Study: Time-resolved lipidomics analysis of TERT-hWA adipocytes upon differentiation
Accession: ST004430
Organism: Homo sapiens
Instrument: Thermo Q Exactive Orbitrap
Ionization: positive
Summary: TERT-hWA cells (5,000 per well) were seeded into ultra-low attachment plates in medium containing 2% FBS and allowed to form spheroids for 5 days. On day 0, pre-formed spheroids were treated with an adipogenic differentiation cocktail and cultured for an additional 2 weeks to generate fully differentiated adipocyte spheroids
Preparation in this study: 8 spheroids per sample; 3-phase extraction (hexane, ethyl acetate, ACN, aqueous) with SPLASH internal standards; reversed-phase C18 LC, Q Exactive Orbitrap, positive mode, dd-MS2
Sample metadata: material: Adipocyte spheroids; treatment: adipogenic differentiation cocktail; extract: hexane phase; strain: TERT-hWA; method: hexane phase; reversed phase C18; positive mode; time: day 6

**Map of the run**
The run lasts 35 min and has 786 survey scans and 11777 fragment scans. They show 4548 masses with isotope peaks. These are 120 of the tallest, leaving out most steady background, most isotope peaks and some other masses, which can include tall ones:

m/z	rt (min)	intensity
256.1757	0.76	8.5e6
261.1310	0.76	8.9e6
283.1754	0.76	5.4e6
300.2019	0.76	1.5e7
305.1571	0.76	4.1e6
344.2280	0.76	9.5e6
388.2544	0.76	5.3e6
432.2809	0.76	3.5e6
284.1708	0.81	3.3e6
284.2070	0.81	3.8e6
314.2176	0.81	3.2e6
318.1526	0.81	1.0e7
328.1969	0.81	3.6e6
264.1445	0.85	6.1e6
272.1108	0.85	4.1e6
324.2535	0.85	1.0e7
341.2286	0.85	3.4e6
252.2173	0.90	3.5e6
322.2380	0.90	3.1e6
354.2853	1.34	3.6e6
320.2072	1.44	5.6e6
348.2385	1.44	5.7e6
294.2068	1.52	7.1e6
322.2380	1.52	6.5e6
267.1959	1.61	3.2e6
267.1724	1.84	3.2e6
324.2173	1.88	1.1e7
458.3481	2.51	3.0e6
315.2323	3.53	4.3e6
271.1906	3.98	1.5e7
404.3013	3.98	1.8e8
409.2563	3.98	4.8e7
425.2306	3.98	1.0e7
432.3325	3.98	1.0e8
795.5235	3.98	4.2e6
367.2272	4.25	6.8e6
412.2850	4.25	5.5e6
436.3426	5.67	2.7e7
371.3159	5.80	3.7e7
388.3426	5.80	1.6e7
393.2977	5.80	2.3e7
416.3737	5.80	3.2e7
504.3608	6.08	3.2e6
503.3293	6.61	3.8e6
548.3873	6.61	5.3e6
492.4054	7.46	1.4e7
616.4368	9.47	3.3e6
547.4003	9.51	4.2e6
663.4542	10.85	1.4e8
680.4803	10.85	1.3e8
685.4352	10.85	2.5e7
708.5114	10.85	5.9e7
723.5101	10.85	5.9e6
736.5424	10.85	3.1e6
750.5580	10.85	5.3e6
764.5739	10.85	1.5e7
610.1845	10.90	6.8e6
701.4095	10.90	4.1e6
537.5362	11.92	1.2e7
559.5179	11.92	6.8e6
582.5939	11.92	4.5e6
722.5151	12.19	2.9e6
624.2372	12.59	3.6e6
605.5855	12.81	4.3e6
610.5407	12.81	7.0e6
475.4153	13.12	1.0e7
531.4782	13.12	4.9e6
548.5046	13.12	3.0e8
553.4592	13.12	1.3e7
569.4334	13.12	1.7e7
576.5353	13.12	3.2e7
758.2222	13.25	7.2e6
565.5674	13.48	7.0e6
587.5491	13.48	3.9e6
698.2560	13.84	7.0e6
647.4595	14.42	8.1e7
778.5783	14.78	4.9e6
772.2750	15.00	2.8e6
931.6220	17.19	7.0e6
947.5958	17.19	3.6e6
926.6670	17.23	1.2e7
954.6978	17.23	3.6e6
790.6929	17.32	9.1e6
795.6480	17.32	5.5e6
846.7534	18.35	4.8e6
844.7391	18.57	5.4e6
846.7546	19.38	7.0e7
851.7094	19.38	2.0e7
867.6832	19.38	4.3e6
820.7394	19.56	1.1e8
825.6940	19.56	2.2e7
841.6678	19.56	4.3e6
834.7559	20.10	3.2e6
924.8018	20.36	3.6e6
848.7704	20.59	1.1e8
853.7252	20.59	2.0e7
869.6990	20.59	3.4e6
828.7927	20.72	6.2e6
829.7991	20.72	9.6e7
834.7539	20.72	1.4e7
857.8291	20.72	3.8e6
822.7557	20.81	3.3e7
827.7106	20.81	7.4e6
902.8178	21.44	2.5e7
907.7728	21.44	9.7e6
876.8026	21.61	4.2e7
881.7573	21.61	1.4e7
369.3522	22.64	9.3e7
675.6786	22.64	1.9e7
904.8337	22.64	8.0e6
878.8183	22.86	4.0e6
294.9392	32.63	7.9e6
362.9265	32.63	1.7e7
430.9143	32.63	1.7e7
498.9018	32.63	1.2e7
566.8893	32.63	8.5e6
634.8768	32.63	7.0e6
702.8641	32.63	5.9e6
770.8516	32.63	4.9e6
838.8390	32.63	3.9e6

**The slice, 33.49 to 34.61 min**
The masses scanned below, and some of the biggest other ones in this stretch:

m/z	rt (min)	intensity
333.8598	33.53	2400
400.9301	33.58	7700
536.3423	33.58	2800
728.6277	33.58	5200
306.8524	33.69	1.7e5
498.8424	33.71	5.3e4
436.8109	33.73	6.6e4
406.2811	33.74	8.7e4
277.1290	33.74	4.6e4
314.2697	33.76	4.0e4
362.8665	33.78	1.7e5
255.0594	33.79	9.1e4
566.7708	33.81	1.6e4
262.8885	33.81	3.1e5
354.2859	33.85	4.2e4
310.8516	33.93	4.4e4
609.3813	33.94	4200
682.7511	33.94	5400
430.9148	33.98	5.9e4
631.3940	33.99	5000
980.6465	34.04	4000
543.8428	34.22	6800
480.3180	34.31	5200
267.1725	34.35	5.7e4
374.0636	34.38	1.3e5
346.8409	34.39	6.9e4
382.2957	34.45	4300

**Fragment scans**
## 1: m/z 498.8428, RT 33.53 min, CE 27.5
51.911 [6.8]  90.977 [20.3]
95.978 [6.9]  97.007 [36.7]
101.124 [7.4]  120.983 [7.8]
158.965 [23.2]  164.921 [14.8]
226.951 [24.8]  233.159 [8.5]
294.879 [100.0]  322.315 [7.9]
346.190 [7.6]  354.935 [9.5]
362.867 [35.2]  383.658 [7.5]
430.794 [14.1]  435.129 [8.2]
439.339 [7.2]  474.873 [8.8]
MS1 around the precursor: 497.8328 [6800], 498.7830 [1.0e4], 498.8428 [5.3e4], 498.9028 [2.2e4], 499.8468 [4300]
Reads as inorganic or metal-containing ion.

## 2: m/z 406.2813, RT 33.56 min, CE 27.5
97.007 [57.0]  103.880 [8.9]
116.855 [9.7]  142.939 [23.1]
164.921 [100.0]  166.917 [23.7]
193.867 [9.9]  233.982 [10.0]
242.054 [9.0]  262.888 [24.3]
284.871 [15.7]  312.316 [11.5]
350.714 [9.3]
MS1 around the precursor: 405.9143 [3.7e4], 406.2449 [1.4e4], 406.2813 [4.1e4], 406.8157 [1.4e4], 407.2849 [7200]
Ion formula probably C20H40NO7+. The call may need more than this one scan. Some main peaks are unassigned, so the spectrum may be mixed. The spectrum may be mixed.

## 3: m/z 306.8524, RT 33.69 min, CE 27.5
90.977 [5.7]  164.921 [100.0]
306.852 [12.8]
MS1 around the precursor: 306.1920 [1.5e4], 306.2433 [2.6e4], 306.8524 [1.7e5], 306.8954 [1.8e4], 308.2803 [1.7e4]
Reads as inorganic or metal-containing ion.

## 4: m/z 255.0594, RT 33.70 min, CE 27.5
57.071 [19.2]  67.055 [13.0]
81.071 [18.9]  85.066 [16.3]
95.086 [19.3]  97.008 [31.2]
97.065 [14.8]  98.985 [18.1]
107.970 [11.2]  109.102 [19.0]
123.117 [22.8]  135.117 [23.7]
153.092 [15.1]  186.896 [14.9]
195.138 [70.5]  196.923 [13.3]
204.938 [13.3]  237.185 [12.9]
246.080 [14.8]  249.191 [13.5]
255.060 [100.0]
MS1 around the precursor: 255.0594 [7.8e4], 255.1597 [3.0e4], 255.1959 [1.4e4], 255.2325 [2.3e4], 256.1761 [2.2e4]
No formula scored well. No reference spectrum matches. The spectrum may be mixed.

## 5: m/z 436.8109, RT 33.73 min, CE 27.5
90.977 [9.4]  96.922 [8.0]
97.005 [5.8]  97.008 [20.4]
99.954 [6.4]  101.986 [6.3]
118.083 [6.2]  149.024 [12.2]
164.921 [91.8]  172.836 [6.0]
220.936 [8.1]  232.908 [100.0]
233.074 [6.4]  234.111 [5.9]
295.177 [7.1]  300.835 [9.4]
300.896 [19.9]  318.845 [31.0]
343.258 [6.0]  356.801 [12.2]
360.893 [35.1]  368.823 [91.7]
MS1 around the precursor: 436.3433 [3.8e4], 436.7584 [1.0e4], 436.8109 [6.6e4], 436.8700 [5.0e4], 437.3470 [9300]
Reads as inorganic or metal-containing ion. The spectrum may be mixed.

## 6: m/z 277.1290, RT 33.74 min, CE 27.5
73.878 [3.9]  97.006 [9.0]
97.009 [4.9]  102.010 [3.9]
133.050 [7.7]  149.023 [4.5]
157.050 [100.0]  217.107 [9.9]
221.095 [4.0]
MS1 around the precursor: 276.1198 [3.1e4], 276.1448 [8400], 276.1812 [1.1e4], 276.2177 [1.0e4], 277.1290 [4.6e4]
[M+H]+ of C12H20O7, probably Triethyl citrate, CCOC(=O)CC(O)(CC(=O)OCC)C(=O)OCC. Class: Carboxylic acids and derivatives.
Candidates for C12H20O7 [M+H]+, with the chance of each:
- 0.85 Triethyl citrate, CCOC(=O)CC(O)(CC(=O)OCC)C(=O)OCC
- 0.15 something else
Peak formulas, by exact mass:
- 133.050 C5H9O4+
- 149.023 C8H5O3+
- 157.050 C7H9O4+
- 217.107 C10H17O5+ (C2H4O2 lost)

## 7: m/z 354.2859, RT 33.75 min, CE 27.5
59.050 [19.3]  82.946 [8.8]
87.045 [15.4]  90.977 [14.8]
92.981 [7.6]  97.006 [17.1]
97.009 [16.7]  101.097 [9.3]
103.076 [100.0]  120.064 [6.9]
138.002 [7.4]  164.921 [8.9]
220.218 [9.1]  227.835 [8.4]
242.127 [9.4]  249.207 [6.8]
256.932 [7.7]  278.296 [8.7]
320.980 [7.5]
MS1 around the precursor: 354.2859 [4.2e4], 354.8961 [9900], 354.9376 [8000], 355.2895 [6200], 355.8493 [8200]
[M+NH4]+ of C17H36O6; best candidate, uncertain: CCCCOCCOCCOCOCCOCCOCCCC. This scan alone may not settle the call.
Candidates for C17H36O6 [M+NH4]+, with the chance of each:
- 0.56 CCCCOCCOCCOCOCCOCCOCCCC
- 0.44 something else
Peak formulas, by exact mass:
- 59.050 C3H7O+
- 87.045 C4H7O2+
- 101.097 C6H13O+
- 103.076 C5H11O2+
- 249.207 C13H29O4+

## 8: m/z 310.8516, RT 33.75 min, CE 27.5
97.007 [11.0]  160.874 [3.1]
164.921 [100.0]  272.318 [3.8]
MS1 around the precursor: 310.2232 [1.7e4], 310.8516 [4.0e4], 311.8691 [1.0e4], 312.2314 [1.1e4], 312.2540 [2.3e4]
Reads as inorganic or metal-containing ion.

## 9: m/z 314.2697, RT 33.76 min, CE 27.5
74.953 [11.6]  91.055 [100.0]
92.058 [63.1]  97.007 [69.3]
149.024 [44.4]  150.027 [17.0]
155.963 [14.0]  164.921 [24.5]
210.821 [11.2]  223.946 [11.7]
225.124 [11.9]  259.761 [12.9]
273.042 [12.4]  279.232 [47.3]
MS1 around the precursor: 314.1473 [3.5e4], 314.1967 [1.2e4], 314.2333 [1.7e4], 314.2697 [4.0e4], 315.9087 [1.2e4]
A weak lead: FA 18:2;O, C18H32O3, [M+NH4]+. Some main peaks are unassigned, so the spectrum may be mixed. The spectrum may be mixed.

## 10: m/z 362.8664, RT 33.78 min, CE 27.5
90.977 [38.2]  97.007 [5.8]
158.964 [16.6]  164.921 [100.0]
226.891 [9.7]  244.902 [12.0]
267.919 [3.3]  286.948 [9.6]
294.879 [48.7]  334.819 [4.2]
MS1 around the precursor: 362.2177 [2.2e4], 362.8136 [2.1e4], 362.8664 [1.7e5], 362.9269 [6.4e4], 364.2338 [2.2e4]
Reads as inorganic or metal-containing ion.

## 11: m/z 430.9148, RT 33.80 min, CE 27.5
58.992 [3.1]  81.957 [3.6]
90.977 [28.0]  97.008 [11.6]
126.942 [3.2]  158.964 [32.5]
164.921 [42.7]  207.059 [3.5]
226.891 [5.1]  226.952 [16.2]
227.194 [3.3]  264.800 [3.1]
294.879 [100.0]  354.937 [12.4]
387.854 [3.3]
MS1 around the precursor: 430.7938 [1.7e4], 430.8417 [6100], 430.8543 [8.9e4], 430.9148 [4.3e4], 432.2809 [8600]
Reads as salt cluster ion. The spectrum may be mixed.

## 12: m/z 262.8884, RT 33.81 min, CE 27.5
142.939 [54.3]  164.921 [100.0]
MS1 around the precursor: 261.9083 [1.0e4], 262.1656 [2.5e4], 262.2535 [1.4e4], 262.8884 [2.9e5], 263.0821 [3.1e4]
Reads as inorganic or metal-containing ion.

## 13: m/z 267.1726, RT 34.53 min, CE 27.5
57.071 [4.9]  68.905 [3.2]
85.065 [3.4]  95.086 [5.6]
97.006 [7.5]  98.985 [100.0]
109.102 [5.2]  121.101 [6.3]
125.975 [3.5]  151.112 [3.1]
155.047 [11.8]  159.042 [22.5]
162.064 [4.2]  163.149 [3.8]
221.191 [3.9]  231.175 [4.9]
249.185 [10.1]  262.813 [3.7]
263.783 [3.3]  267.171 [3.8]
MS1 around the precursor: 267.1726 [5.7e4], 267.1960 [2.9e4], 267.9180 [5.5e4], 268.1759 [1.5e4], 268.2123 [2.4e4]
Likely Tributyl phosphate, CCCCOP(=O)(OCCCC)OCCCC or a close isomer (C12H27O4P, [M+H]+). Class: Organic phosphoric acids and derivatives. The spectrum may be mixed.
Candidates for C12H27O4P [M+H]+, with the chance of each:
- 0.39 Tributyl phosphate, CCCCOP(=O)(OCCCC)OCCCC
- 0.04 Triisobutyl phosphate, CC(C)COP(=O)(OCC(C)C)OCC(C)C
- 0.57 something else
Peak formulas, by exact mass:
- 57.071 C4H9+
- 95.086 C7H11+
- 98.985 H4O4P+
- 109.102 C8H13+
- 121.101 C9H13+
- 155.047 C4H12O4P+
- 267.171 C12H28O4P+ precursor

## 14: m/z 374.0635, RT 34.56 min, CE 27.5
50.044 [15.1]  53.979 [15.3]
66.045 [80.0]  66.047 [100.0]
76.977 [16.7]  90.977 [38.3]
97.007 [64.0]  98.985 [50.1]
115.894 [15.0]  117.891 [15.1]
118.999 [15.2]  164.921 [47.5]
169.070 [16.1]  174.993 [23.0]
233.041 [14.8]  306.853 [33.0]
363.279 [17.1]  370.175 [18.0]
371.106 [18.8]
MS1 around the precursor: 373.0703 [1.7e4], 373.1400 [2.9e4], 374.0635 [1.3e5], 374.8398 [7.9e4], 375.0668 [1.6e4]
Reads as inorganic or metal-containing ion. This scan alone may not settle the call.

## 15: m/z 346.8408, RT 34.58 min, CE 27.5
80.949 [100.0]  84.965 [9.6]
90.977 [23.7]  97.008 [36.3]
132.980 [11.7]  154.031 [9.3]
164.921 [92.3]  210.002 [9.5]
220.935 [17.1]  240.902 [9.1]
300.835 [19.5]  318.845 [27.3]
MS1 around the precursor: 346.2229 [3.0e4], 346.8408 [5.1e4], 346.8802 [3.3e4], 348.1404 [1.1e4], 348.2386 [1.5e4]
Reads as inorganic or metal-containing ion.

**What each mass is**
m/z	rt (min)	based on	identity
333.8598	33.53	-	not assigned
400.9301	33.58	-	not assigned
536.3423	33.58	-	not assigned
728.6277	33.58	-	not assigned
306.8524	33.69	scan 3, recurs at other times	probably an inorganic or metal-containing ion (perhaps background, or a peak's tail)
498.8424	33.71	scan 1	probably an inorganic or metal-containing ion
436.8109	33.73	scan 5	probably an inorganic or metal-containing ion
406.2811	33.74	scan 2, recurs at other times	tentatively C20H40NO7+ (the spectrum may be mixed) (perhaps background, or a peak's tail)
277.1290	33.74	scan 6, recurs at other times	likely Triethyl citrate, C12H20O7 [M+H]+, usually a lab contaminant (perhaps background, or a peak's tail)
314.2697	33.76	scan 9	tentatively FA 18:2;O, C18H32O3 [M+NH4]+ (the spectrum may be mixed)
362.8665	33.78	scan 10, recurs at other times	probably an inorganic or metal-containing ion (perhaps background, or a peak's tail)
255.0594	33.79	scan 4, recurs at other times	not assigned (perhaps background, or a peak's tail)
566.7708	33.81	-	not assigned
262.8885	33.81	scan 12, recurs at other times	probably an inorganic or metal-containing ion (perhaps background, or a peak's tail)
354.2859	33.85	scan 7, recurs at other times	tentatively CCCCOCCOCCOCOCCOCCOCCCC, C17H36O6 [M+NH4]+, usually a lab contaminant (perhaps background, or a peak's tail)
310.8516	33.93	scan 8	probably an inorganic or metal-containing ion
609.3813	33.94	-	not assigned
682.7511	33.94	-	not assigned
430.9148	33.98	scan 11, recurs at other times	probably a salt cluster ion (perhaps background, or a peak's tail)
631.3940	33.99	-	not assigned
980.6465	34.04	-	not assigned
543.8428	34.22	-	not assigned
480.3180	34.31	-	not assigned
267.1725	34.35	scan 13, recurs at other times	likely Tributyl phosphate or an isomer, C12H27O4P [M+H]+ (the spectrum may be mixed), usually a lab contaminant (perhaps background, or a peak's tail)
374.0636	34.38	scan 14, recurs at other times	probably an inorganic or metal-containing ion (perhaps background, or a peak's tail)
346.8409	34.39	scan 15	probably an inorganic or metal-containing ion
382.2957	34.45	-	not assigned